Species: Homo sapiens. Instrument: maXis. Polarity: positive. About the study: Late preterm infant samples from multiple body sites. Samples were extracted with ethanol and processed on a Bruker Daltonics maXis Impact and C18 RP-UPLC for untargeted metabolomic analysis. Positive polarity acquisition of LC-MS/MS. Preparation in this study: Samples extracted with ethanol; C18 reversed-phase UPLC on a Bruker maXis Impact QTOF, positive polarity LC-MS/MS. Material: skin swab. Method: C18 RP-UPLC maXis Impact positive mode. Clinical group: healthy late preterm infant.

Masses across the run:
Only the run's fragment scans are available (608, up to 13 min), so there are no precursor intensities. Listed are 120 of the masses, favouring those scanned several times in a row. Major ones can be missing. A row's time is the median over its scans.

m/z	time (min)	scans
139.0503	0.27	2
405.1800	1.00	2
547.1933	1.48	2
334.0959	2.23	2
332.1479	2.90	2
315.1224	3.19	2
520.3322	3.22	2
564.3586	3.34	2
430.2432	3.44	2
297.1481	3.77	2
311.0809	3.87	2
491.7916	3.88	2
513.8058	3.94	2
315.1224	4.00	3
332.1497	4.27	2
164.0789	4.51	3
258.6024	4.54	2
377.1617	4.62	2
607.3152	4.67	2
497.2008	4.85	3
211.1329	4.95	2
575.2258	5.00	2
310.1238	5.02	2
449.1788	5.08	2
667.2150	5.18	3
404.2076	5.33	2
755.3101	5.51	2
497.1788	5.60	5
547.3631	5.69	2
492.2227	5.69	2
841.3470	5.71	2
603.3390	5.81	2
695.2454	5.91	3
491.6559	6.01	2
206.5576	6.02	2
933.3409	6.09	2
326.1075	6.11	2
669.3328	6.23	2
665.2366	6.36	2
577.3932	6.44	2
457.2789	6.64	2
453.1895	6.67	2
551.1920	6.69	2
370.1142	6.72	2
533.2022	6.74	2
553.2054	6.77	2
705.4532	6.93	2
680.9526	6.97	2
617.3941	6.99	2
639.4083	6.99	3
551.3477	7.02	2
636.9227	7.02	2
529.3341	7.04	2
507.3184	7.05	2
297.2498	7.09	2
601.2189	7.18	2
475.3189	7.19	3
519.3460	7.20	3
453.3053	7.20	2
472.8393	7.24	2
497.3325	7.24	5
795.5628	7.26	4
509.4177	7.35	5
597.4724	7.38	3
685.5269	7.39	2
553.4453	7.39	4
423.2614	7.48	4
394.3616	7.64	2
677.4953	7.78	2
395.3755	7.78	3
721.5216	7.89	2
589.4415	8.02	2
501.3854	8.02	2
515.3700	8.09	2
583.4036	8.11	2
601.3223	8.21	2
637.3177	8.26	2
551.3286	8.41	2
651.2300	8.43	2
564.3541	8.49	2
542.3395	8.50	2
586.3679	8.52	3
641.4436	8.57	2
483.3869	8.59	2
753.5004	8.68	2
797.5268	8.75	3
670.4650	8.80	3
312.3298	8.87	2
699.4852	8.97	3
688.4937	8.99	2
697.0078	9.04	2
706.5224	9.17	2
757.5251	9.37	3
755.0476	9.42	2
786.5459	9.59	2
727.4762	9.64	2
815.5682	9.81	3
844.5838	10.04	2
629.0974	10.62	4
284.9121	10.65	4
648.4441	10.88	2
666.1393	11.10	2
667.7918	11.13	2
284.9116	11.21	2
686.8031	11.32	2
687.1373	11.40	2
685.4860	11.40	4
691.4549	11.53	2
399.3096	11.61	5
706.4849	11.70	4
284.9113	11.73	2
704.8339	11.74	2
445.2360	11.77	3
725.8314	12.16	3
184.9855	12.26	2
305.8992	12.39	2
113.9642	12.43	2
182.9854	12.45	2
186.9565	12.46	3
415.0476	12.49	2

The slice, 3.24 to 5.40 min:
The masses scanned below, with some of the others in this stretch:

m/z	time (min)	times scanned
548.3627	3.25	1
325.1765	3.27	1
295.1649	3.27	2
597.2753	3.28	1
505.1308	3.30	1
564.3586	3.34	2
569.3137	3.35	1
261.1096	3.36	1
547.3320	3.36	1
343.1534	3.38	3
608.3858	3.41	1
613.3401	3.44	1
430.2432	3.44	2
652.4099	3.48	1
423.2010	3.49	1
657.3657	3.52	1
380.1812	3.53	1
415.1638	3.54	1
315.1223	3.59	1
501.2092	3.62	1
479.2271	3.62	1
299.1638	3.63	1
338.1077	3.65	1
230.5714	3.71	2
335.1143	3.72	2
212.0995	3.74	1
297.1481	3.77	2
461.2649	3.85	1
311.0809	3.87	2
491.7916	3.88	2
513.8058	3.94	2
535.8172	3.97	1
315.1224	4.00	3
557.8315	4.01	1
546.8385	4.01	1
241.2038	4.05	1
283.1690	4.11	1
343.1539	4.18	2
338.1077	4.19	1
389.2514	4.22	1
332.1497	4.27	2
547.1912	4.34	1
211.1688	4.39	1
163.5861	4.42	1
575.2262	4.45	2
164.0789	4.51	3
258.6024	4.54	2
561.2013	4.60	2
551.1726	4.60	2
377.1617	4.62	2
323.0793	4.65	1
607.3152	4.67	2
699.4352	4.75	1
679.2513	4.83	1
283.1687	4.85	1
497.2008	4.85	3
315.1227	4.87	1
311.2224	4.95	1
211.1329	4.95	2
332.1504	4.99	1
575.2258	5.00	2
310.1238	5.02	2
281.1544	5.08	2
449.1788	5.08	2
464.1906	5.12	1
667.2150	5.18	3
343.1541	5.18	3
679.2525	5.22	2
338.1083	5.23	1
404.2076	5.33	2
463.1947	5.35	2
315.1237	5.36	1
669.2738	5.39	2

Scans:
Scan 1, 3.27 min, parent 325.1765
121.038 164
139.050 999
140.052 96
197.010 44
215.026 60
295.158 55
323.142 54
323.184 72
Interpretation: Formula candidates: C16H25N2O5+, score 0.17. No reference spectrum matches.

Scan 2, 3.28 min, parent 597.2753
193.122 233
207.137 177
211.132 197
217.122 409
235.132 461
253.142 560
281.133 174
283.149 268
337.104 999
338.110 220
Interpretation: C26H45O15+; most likely C26H44O15 as [M+H]+. No structure assigned. This scan alone may not settle the call.
Assigned peaks:
  m/z 283.149 C22H19+
  m/z 281.133 C22H17+
  m/z 253.142 C14H21O4+
  m/z 235.132 C14H19O3+
  m/z 217.122 C14H17O2+
  m/z 211.132 C12H19O3+
  m/z 207.137 C13H19O2+
  m/z 193.122 C12H17O2+

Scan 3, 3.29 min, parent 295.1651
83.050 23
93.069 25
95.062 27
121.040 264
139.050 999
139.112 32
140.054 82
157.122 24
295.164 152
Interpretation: C15H23N2O4+; most likely C15H22N2O4 as [M+H]+. No structure assigned. This scan alone may not settle the call.
Assigned peaks:
  m/z 295.164 precursor
  m/z 139.050 C6H7N2O2+
  m/z 121.040 C6H5N2O+

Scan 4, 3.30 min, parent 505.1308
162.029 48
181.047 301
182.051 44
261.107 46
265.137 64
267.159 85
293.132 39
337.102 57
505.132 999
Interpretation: C22H26NaO12+; most likely C22H26O12 as [M+Na]+. No structure assigned.
Possible structures for C22H26O12 [M+Na]+ (probability):
  4-Hydroxy-2-methoxyphenol 1-O-(6-O-syringoyl)glucoside, COc1cc(O)ccc1OC1OC(COC(=O)c2cc(OC)c(O)c(OC)c2)C(O)C(O)C1O 0.18
  COc1cc(OC2OC(COC(=O)c3cc(OC)c(O)c(OC)c3)C(O)C(O)C2O)ccc1O 0.07
  not listed 0.75
Assigned peaks:
  m/z 505.132 precursor
  m/z 337.102 C18H18NaO5+
  m/z 181.047 C7H10NaO4+

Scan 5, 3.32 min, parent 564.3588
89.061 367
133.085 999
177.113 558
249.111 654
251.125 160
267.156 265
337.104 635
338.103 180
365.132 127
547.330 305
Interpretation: Tentatively dodecaethylene glycol, OCCOCCOCCOCCOCCOCCOCCOCCOCCOCCOCCOCCO or a related isomer (C24H50O13, [M+NH4]+). This scan alone may not settle the call.
Possible structures for C24H50O13 [M+NH4]+ (probability):
  dodecaethylene glycol, OCCOCCOCCOCCOCCOCCOCCOCCOCCOCCOCCOCCO 0.42
  not listed 0.58
Assigned peaks:
  m/z 547.330 C24H51O13+ loss of NH3
  m/z 365.132 C11H25O13+
  m/z 267.156 C15H23O4+
  m/z 249.111 C14H17O4+
  m/z 177.113 C8H17O4+
  m/z 133.085 C6H13O3+
  m/z 89.061 C4H9O2+

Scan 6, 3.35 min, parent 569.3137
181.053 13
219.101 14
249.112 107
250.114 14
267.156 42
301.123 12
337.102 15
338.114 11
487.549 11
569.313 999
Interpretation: Appears at about the same time as scan 5, and together they fit one molecule, C24H50O13, as [M+NH4]+ there and [M+Na]+ here. [M+Na]+ of C24H50O13, probably dodecaethylene glycol, OCCOCCOCCOCCOCCOCCOCCOCCOCCOCCOCCOCCO. Another ion of the same compound would help confirm this.
Assigned peaks:
  m/z 569.313 precursor
  m/z 337.102 C9H21O13+

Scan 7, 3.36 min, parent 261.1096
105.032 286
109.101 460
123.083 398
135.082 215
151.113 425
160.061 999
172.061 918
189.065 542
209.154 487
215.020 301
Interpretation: Best ion formula, uncertain: C15H17O4+. This scan alone may not settle the call.

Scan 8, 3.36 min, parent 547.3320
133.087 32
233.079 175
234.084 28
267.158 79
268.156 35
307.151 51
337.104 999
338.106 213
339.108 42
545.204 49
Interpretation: Elutes with scan 6, and together they fit one molecule, C24H50O13, as [M+Na]+ there and [M+H]+ here. The ion is then C24H51O13+.

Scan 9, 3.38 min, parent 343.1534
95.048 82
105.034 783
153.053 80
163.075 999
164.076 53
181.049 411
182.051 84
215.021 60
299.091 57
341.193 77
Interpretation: [M+H]+ of C20H22O5; best candidate, uncertain: Di(propylene glycol) dibenzoate, CC(COCC(C)OC(=O)c1ccccc1)OC(=O)c1ccccc1. Likely class: Benzene and substituted derivatives.
Possible structures for C20H22O5 [M+H]+ (probability):
  Di(propylene glycol) dibenzoate, CC(COCC(C)OC(=O)c1ccccc1)OC(=O)c1ccccc1 0.58
  2-(2-benzoyloxypropoxy)propyl benzoate, CC(COC(=O)c1ccccc1)OCC(C)OC(=O)c1ccccc1 0.11
  3-(3-benzoyloxypropoxy)propyl benzoate, O=C(OCCCOCCCOC(=O)c1ccccc1)c1ccccc1 0.10
  2-(1-benzoyloxypropan-2-yloxy)propyl benzoate, CC(COC(=O)c1ccccc1)OC(C)COC(=O)c1ccccc1 0.09
  not listed 0.12
Assigned peaks:
  m/z 299.091 C17H15O5+ loss of C3H8
  m/z 181.049 C9H9O4+
  m/z 163.075 C10H11O2+
  m/z 153.053 C8H9O3+
  m/z 105.034 C7H5O+
  m/z 95.048 C6H7O+

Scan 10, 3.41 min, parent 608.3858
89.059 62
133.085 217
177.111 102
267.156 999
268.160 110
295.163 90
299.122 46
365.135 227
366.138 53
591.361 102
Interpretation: Best ion formula, uncertain: C26H58NO14+. Some main peaks are unassigned, so the spectrum may be mixed.

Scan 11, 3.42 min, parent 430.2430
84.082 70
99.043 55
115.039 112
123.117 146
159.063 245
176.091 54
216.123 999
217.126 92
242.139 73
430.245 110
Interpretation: [M+H]+ of C21H35NO8, probably COC(=O)CCC(=O)OCCN1C(C)(C)CC(OC(=O)CCC(=O)OC)CC1(C)C.
Possible structures for C21H35NO8 [M+H]+ (probability):
  COC(=O)CCC(=O)OCCN1C(C)(C)CC(OC(=O)CCC(=O)OC)CC1(C)C 0.78
  not listed 0.22
Assigned peaks:
  m/z 430.245 precursor
  m/z 242.139 C12H20NO4+
  m/z 216.123 C10H18NO4+
  m/z 176.091 C7H14NO4+
  m/z 123.117 C9H15+
  m/z 115.039 C5H7O3+ from *C(=O)CCC(=O)OC
  m/z 99.043 C5H7O2+
  m/z 84.082 C5H10N+ tetrahydropyridinium (piperidine type)

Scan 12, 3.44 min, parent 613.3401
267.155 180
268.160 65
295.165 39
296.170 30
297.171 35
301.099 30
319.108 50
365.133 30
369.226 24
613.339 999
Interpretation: C26H54O14, seen as [M+Na]+; assigned to HO-PEG13-OH, OCCOCCOCCOCCOCCOCCOCCOCCOCCOCCOCCOCCOCCO. Another ion of the same compound would help confirm this.
Assigned peaks:
  m/z 613.339 precursor
  m/z 365.133 C11H25O13+

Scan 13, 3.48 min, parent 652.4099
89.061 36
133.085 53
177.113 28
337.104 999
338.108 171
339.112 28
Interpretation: Best ion formula, uncertain: C28H62NO15+. This scan alone may not settle the call.

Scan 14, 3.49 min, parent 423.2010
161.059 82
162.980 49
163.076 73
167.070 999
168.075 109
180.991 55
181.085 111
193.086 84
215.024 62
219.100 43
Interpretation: [M+H]+ of C22H30O8; best candidate, uncertain: 5,5'-Dimethoxysecoisolariciresinol, COc1cc(CC(CO)C(CO)Cc2cc(OC)c(O)c(OC)c2)cc(OC)c1O. Likely class: Dibenzylbutane lignans.
Possible structures for C22H30O8 [M+H]+ (probability):
  5,5'-Dimethoxysecoisolariciresinol, COc1cc(CC(CO)C(CO)Cc2cc(OC)c(O)c(OC)c2)cc(OC)c1O 0.51
  COc1cc(CC(O)C(O)CC(O)CCc2cc(OC)c(O)c(OC)c2)ccc1O 0.04
  not listed 0.45
Assigned peaks:
  m/z 219.100 C13H15O3+
  m/z 193.086 C11H13O3+
  m/z 181.085 C10H13O3+
  m/z 167.070 C9H11O3+
  m/z 163.076 C10H11O2+
  m/z 161.059 C10H9O2+

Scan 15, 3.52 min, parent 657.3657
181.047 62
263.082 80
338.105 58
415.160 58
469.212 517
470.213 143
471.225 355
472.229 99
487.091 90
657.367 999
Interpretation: Best ion formula, uncertain: C28H58NaO15+. Another ion of the same compound would help confirm this.

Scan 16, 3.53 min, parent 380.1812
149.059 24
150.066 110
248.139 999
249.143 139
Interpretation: [M+H]+ of C18H25N3O6, probably CCCCCC(=O)Cc1cnc2ccn(C3OC(CO)C(O)C3O)c(=O)n12. Likely class: Pyrimidine nucleosides.
Possible structures for C18H25N3O6 [M+H]+ (probability):
  CCCCCC(=O)Cc1cnc2ccn(C3OC(CO)C(O)C3O)c(=O)n12 0.76
  not listed 0.24
Assigned peaks:
  m/z 248.139 C13H18N3O2+ from *n1ccc2ncc(CC(=O)CCCCC)n2c1=O
  m/z 150.066 C7H8N3O+

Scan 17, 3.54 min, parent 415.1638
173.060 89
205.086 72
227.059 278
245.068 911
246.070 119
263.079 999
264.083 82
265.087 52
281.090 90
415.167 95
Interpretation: Best ion formula, uncertain: C19H27O10+. May be an in-source fragment.
Assigned peaks:
  m/z 281.090 C10H17O9+
  m/z 263.079 C10H15O8+
  m/z 245.068 C10H13O7+
  m/z 205.086 C12H13O3+
  m/z 173.060 C11H9O2+

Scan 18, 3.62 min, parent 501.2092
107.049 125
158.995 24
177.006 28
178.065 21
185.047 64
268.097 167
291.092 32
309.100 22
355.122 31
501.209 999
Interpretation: C25H34NaO9+; most likely C25H34O9 as [M+Na]+. No structure assigned.
Possible structures for C25H34O9 [M+Na]+ (probability):
  OCC1OC(OC(CCc2ccc(O)cc2)CC(O)CCc2ccc(O)cc2)C(O)C(O)C1O 0.51
  not listed 0.49
Assigned peaks:
  m/z 501.209 precursor
  m/z 309.100 C15H17O7+
  m/z 185.047 C8H9O5+
  m/z 107.049 C7H7O+

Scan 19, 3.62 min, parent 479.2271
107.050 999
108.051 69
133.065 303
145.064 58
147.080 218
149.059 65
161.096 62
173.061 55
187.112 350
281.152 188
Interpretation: Elutes with scan 18, and the two masses fit one molecule, C25H34O9, as [M+Na]+ there and [M+H]+ here. Tentatively OCC1OC(OC(CCc2ccc(O)cc2)CC(O)CCc2ccc(O)cc2)C(O)C(O)C1O or a related isomer (C25H34O9, [M+H]+).
Assigned peaks:
  m/z 281.152 C19H21O2+
  m/z 187.112 C13H15O+
  m/z 173.061 C11H9O2+
  m/z 161.096 C11H13O+
  m/z 149.059 C9H9O2+
  m/z 147.080 C10H11O+
  m/z 145.064 C10H9O+
  m/z 133.065 C9H9O+
  m/z 107.050 C7H7O+

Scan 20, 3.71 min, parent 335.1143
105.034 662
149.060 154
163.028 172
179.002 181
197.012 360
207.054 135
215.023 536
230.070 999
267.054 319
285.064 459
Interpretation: Likely metal adduct ion.

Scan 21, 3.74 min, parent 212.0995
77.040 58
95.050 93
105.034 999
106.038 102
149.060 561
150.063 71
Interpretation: [M+H]+ of C11H14O4, probably 2-(2-Hydroxyethoxy)ethyl benzoate, O=C(OCCOCCO)c1ccccc1. The selected precursor is its M+1 isotope peak.

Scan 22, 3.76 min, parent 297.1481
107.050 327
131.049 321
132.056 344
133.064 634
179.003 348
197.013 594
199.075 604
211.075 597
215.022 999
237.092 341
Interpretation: C19H21O3+; most likely C19H20O3 as [M+H]+. No structure assigned.
Possible structures for C19H20O3 [M+H]+ (probability):
  acerogenin C, O=C1CCCCc2ccc(O)c(c2)Oc2ccc(cc2)CC1 0.09
  Acerogenin L, O=C1CCCCc2ccc(cc2)Oc2cc(ccc2O)CC1 0.08
  not listed 0.83
Assigned peaks:
  m/z 237.092 C16H13O2+ loss of C3H8O
  m/z 211.075 C14H11O2+ loss of C5H10O
  m/z 199.075 C13H11O2+ loss of C6H10O
  m/z 133.064 C9H9O+
  m/z 131.049 C9H7O+
  m/z 107.050 C7H7O+

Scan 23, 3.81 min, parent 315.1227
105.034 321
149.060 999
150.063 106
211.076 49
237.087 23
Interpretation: [M+H]+ of C18H18O5; best candidate, uncertain: Diethylene glycol dibenzoate, O=C(OCCOCCOC(=O)c1ccccc1)c1ccccc1.
Possible structures for C18H18O5 [M+H]+ (probability):
  Diethylene glycol dibenzoate, O=C(OCCOCCOC(=O)c1ccccc1)c1ccccc1 0.56
  not listed 0.44
Assigned peaks:
  m/z 211.076 C14H11O2+
  m/z 149.060 C9H9O2+
  m/z 105.034 C7H5O+

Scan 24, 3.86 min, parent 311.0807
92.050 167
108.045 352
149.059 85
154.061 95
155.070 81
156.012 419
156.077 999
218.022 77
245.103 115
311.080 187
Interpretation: [M+H]+ of C12H14N4O4S, probably Sulfadimethoxine, COc1cc(NS(=O)(=O)c2ccc(N)cc2)nc(OC)n1.
Possible structures for C12H14N4O4S [M+H]+ (probability):
  Sulfadimethoxine, COc1cc(NS(=O)(=O)c2ccc(N)cc2)nc(OC)n1 0.79
  sulphamoprine, COc1cc(OC)nc(NS(=O)(=O)c2ccc(N)cc2)n1 0.09
  Sulfadoxine, COc1ncnc(NS(=O)(=O)c2ccc(N)cc2)c1OC 0.05
  not listed 0.07
Assigned peaks:
  m/z 311.080 precursor
  m/z 245.103 C12H13N4O2+ loss of H2O2S
  m/z 156.077 C6H10N3O2+ from *Nc1cc(OC)nc(OC)n1
  m/z 156.012 C6H6NO2S+ from *S(=O)(=O)c1ccc(N)cc1
  m/z 155.070 C8H11O3+
  m/z 154.061 C6H8N3O2+ from *Nc1cc(OC)nc(OC)n1
  m/z 149.059 C9H9O2+
  m/z 108.045 C6H6NO+
  m/z 92.050 C6H6N+ from *c1ccc(N)cc1

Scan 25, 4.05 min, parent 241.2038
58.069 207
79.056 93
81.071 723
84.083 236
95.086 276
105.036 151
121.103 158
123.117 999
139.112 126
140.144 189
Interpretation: Low-mass fragments fit 140.144 C9H18N+, 84.083 C5H10N+. Possible markers: 84.083 (lysine or pipecolate immonium). Formula candidates: C12H25N4O+, score 0.29. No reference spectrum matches.

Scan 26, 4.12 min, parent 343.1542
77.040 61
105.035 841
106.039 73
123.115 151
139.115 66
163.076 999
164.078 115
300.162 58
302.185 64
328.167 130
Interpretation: [M+H]+ of C20H22O5; best candidate, uncertain: Di(propylene glycol) dibenzoate, CC(COCC(C)OC(=O)c1ccccc1)OC(=O)c1ccccc1.
Possible structures for C20H22O5 [M+H]+ (probability):
  Di(propylene glycol) dibenzoate, CC(COCC(C)OC(=O)c1ccccc1)OC(=O)c1ccccc1 0.59
  2-(2-benzoyloxypropoxy)propyl benzoate, CC(COC(=O)c1ccccc1)OCC(C)OC(=O)c1ccccc1 0.11
  3-(3-benzoyloxypropoxy)propyl benzoate, O=C(OCCCOCCCOC(=O)c1ccccc1)c1ccccc1 0.10
  2-(1-benzoyloxypropan-2-yloxy)propyl benzoate, CC(COC(=O)c1ccccc1)OC(C)COC(=O)c1ccccc1 0.09
  not listed 0.11
Assigned peaks:
  m/z 163.076 C10H11O2+
  m/z 105.035 C7H5O+
  m/z 77.040 C6H5+

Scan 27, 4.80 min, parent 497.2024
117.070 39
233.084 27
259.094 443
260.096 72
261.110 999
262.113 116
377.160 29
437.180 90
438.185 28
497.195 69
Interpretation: Best ion formula, uncertain: C22H34NaO11+. This scan alone may not settle the call.
Assigned peaks:
  m/z 497.195 precursor
  m/z 437.180 C20H30NaO9+ loss of C2H4O2

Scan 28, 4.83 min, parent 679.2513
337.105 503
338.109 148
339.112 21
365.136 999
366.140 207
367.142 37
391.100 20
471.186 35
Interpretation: Formula candidates: C40H39O10+, score 0.18. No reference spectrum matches.

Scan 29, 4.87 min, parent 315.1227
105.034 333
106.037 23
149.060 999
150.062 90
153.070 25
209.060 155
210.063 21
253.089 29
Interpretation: [M+H]+ of C18H18O5; best candidate, uncertain: Diethylene glycol dibenzoate, O=C(OCCOCCOC(=O)c1ccccc1)c1ccccc1.
Possible structures for C18H18O5 [M+H]+ (probability):
  Diethylene glycol dibenzoate, O=C(OCCOCCOC(=O)c1ccccc1)c1ccccc1 0.52
  O=C(OCCOCCO)c1ccc(C(=O)c2ccccc2)cc1 (in silico) 0.08
  not listed 0.40
Assigned peaks:
  m/z 209.060 C14H9O2+
  m/z 149.060 C9H9O2+
  m/z 105.034 C7H5O+

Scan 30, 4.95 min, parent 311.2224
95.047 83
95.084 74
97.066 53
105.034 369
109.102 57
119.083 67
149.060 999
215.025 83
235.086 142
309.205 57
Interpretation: Ion formula C18H31O4+; adduct and structure open. This scan alone may not settle the call.
Assigned peaks:
  m/z 149.060 C9H9O2+
  m/z 109.102 C8H13+
  m/z 105.034 C7H5O+
  m/z 97.066 C6H9O+
  m/z 95.084 C7H11+

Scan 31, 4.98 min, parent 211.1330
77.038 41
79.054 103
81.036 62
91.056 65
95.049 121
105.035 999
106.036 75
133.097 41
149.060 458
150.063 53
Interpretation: C12H19O3+; most likely C12H18O3 as [M+H]+. No structure assigned.
Assigned peaks:
  m/z 149.060 C9H9O2+
  m/z 105.035 C7H5O+
  m/z 95.049 C6H7O+
  m/z 79.054 C6H7+
  m/z 77.038 C6H5+

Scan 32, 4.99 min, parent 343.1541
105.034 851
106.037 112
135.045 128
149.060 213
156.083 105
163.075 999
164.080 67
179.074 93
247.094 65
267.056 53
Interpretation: [M+H]+ of C20H22O5; best candidate, uncertain: Di(propylene glycol) dibenzoate, CC(COCC(C)OC(=O)c1ccccc1)OC(=O)c1ccccc1.
Possible structures for C20H22O5 [M+H]+ (probability):
  Di(propylene glycol) dibenzoate, CC(COCC(C)OC(=O)c1ccccc1)OC(=O)c1ccccc1 0.59
  2-(2-benzoyloxypropoxy)propyl benzoate, CC(COC(=O)c1ccccc1)OCC(C)OC(=O)c1ccccc1 0.11
  3-(3-benzoyloxypropoxy)propyl benzoate, O=C(OCCCOCCCOC(=O)c1ccccc1)c1ccccc1 0.10
  2-(1-benzoyloxypropan-2-yloxy)propyl benzoate, CC(COC(=O)c1ccccc1)OC(C)COC(=O)c1ccccc1 0.09
  not listed 0.11
Assigned peaks:
  m/z 163.075 C10H11O2+
  m/z 149.060 C9H9O2+
  m/z 135.045 C8H7O2+
  m/z 105.034 C7H5O+

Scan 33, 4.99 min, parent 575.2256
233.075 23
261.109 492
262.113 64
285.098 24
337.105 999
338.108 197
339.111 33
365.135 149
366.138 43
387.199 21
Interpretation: Best ion formula, uncertain: C31H36NaO9+.
Assigned peaks:
  m/z 261.109 C13H18NaO4+

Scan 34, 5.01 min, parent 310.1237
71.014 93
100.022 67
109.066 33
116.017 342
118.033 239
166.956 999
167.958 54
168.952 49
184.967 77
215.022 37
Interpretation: Best ion formula, uncertain: C12H25NO4PS+.
Possible structures for C12H24NO4PS [M+H]+ (probability):
  CCCCOP(=O)(OCCCC)SC=CC(=O)NC (in silico) 0.13
  not listed 0.87
Assigned peaks:
  m/z 166.956 C3H4O4PS+
  m/z 118.033 C4H8NOS+
  m/z 116.017 C4H6NOS+
  m/z 100.022 C4H6NS+

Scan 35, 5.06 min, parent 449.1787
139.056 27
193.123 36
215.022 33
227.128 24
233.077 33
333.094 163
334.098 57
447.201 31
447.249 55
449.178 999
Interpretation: Best ion formula, uncertain: C21H30NaO9+. This scan alone may not settle the call.
Assigned peaks:
  m/z 449.178 precursor
  m/z 333.094 C15H18NaO7+
  m/z 233.077 C11H14NaO4+
  m/z 139.056 C11H7+

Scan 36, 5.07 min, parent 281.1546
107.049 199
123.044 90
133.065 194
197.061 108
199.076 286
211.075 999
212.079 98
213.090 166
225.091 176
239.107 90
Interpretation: C19H21O2+; most likely C19H20O2 as [M+H]+. No structure assigned.
Possible structures for C19H20O2 [M+H]+ (probability):
  Oc1ccc2cc1Oc1ccc(cc1)CCCC=CCC2 0.46
  not listed 0.54
Assigned peaks:
  m/z 239.107 C16H15O2+ loss of C3H6
  m/z 225.091 C15H13O2+ loss of C4H8
  m/z 213.090 C14H13O2+ loss of C5H8
  m/z 211.075 C14H11O2+ loss of C5H10
  m/z 199.076 C13H11O2+ loss of C6H10
  m/z 197.061 C13H9O2+ loss of C6H12
  m/z 133.065 C9H9O+
  m/z 123.044 C7H7O2+
  m/z 107.049 C7H7O+

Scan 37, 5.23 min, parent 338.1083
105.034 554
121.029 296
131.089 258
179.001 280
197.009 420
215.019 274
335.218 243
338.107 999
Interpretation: Best ion formula, uncertain: C18H18NaO5+. The selected precursor is its M+1 isotope peak.

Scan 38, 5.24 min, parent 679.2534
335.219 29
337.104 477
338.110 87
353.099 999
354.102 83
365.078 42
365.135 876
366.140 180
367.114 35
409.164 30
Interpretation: Formula candidates: C40H39O10+, score 0.17. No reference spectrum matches.

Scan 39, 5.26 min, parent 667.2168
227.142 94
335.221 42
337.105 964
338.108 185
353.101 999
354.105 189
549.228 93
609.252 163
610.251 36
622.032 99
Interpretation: Formula candidates: C38H35O11+, score 0.31. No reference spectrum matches.

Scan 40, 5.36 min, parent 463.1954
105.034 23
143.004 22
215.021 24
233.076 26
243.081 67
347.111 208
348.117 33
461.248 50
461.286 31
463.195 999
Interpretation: Best ion formula, uncertain: C22H32NaO9+.
Assigned peaks:
  m/z 463.195 precursor
  m/z 347.111 C16H20NaO7+
  m/z 215.021 C8H7O7+
  m/z 105.034 C7H5O+

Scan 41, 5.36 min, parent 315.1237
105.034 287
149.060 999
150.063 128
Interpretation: [M+H]+ of C18H18O5; best candidate, uncertain: Diethylene glycol dibenzoate, O=C(OCCOCCOC(=O)c1ccccc1)c1ccccc1.
Possible structures for C18H18O5 [M+H]+ (probability):
  Diethylene glycol dibenzoate, O=C(OCCOCCOC(=O)c1ccccc1)c1ccccc1 0.56
  not listed 0.44
Assigned peaks:
  m/z 149.060 C9H9O2+
  m/z 105.034 C7H5O+

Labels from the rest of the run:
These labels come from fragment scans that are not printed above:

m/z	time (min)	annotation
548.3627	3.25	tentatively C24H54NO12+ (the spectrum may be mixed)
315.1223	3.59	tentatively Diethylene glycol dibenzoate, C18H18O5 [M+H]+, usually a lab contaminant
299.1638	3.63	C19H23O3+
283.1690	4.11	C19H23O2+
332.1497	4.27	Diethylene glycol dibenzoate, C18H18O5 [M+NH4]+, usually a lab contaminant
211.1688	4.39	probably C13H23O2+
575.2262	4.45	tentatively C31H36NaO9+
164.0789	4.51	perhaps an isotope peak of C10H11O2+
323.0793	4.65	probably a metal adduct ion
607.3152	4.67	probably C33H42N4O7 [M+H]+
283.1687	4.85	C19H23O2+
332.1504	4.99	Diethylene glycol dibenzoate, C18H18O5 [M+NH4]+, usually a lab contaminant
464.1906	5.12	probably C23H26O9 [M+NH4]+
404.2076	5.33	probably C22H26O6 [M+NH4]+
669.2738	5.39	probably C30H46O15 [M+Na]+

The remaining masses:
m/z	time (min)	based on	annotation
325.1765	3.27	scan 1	not assigned
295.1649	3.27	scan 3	probably C15H22N2O4 [M+H]+
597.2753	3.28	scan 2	probably C26H44O15 [M+H]+
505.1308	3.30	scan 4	probably C22H26O12 [M+Na]+
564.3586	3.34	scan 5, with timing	probably [M+NH4]+ of the molecule that gives 569.3137 (likely dodecaethylene glycol), usually a lab contaminant
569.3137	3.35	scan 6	likely dodecaethylene glycol, C24H50O13 [M+Na]+, usually a lab contaminant
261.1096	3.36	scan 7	tentatively C15H17O4+
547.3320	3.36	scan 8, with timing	probably [M+H]+ of the molecule that gives 569.3137 (likely dodecaethylene glycol), usually a lab contaminant
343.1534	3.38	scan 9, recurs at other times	tentatively Di(propylene glycol) dibenzoate, C20H22O5 [M+H]+, usually a lab contaminant (perhaps background, or a peak's tail)
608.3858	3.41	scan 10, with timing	probably [M+NH4]+ of the molecule that gives 613.3401 (likely HO-PEG13-OH), usually a lab contaminant
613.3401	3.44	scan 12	likely HO-PEG13-OH, C26H54O14 [M+Na]+, usually a lab contaminant
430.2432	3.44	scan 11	likely COC(=O)CCC(=O)OCCN1C(C)(C)CC(OC(=O)CCC(=O)OC)CC1(C)C, C21H35NO8 [M+H]+, usually a lab contaminant
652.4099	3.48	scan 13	tentatively C28H62NO15+
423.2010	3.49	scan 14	tentatively 5,5'-Dimethoxysecoisolariciresinol, C22H30O8 [M+H]+
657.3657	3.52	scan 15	tentatively C28H58NaO15+
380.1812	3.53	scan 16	likely CCCCCC(=O)Cc1cnc2ccn(C3OC(CO)C(O)C3O)c(=O)n12, C18H25N3O6 [M+H]+
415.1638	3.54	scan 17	tentatively C19H27O10+
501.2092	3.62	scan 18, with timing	probably [M+Na]+ of the molecule that gives 479.2271 (C25H34O9)
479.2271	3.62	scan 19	tentatively OCC1OC(OC(CCc2ccc(O)cc2)CC(O)CCc2ccc(O)cc2)C(O)C(O)C1O or an isomer, C25H34O9 [M+H]+
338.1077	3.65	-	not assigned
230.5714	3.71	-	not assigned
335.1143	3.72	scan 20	probably a metal adduct ion
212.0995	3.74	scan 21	perhaps an isotope peak of C11H15O4+
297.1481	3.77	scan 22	probably C19H20O3 [M+H]+
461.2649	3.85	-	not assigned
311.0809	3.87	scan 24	likely Sulfadimethoxine, C12H14N4O4S [M+H]+, often an added standard
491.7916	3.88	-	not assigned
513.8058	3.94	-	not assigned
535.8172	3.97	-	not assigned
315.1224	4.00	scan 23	tentatively Diethylene glycol dibenzoate, C18H18O5 [M+H]+, usually a lab contaminant
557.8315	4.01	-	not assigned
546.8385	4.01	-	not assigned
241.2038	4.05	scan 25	not assigned
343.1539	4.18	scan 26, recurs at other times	tentatively Di(propylene glycol) dibenzoate, C20H22O5 [M+H]+, usually a lab contaminant (perhaps background, or a peak's tail)
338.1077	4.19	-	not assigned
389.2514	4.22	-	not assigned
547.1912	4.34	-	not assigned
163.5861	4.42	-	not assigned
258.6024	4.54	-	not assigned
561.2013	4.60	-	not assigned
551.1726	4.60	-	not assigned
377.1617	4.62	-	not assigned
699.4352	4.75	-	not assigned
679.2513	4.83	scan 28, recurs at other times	not assigned (perhaps background, or a peak's tail)
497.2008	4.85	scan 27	tentatively C22H34NaO11+
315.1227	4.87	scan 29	tentatively Diethylene glycol dibenzoate, C18H18O5 [M+H]+, usually a lab contaminant
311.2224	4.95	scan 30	probably C18H31O4+
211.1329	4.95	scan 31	probably C12H18O3 [M+H]+
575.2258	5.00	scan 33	tentatively C31H36NaO9+
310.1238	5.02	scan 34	tentatively C12H25NO4PS+
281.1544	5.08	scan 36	probably C19H20O2 [M+H]+
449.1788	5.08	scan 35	tentatively C21H30NaO9+
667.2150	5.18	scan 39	not assigned
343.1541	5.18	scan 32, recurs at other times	tentatively Di(propylene glycol) dibenzoate, C20H22O5 [M+H]+, usually a lab contaminant (perhaps background, or a peak's tail)
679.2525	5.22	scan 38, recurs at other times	not assigned (perhaps background, or a peak's tail)
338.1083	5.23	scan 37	perhaps an isotope peak of C18H18NaO5+
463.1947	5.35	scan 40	tentatively C22H32NaO9+
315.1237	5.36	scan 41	tentatively Diethylene glycol dibenzoate, C18H18O5 [M+H]+, usually a lab contaminant

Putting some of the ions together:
- At 3.35 min, 3 masses probably come from one molecule, likely dodecaethylene glycol (C24H50O13), usually a lab contaminant: 569.3137 [M+Na]+, 547.3320 [M+H]+ and 564.3586 [M+NH4]+.
- At 3.44 min, 2 masses probably come from one molecule, likely HO-PEG13-OH (C26H54O14), usually a lab contaminant: 613.3401 [M+Na]+ and 608.3858 [M+NH4]+.
- At 3.62 min, 2 masses probably come from one molecule, tentatively OCC1OC(OC(CCc2ccc(O)cc2)CC(O)CCc2ccc(O)cc2)C(O)C(O)C1O or an isomer (C25H34O9): 479.2271 [M+H]+ and 501.2092 [M+Na]+.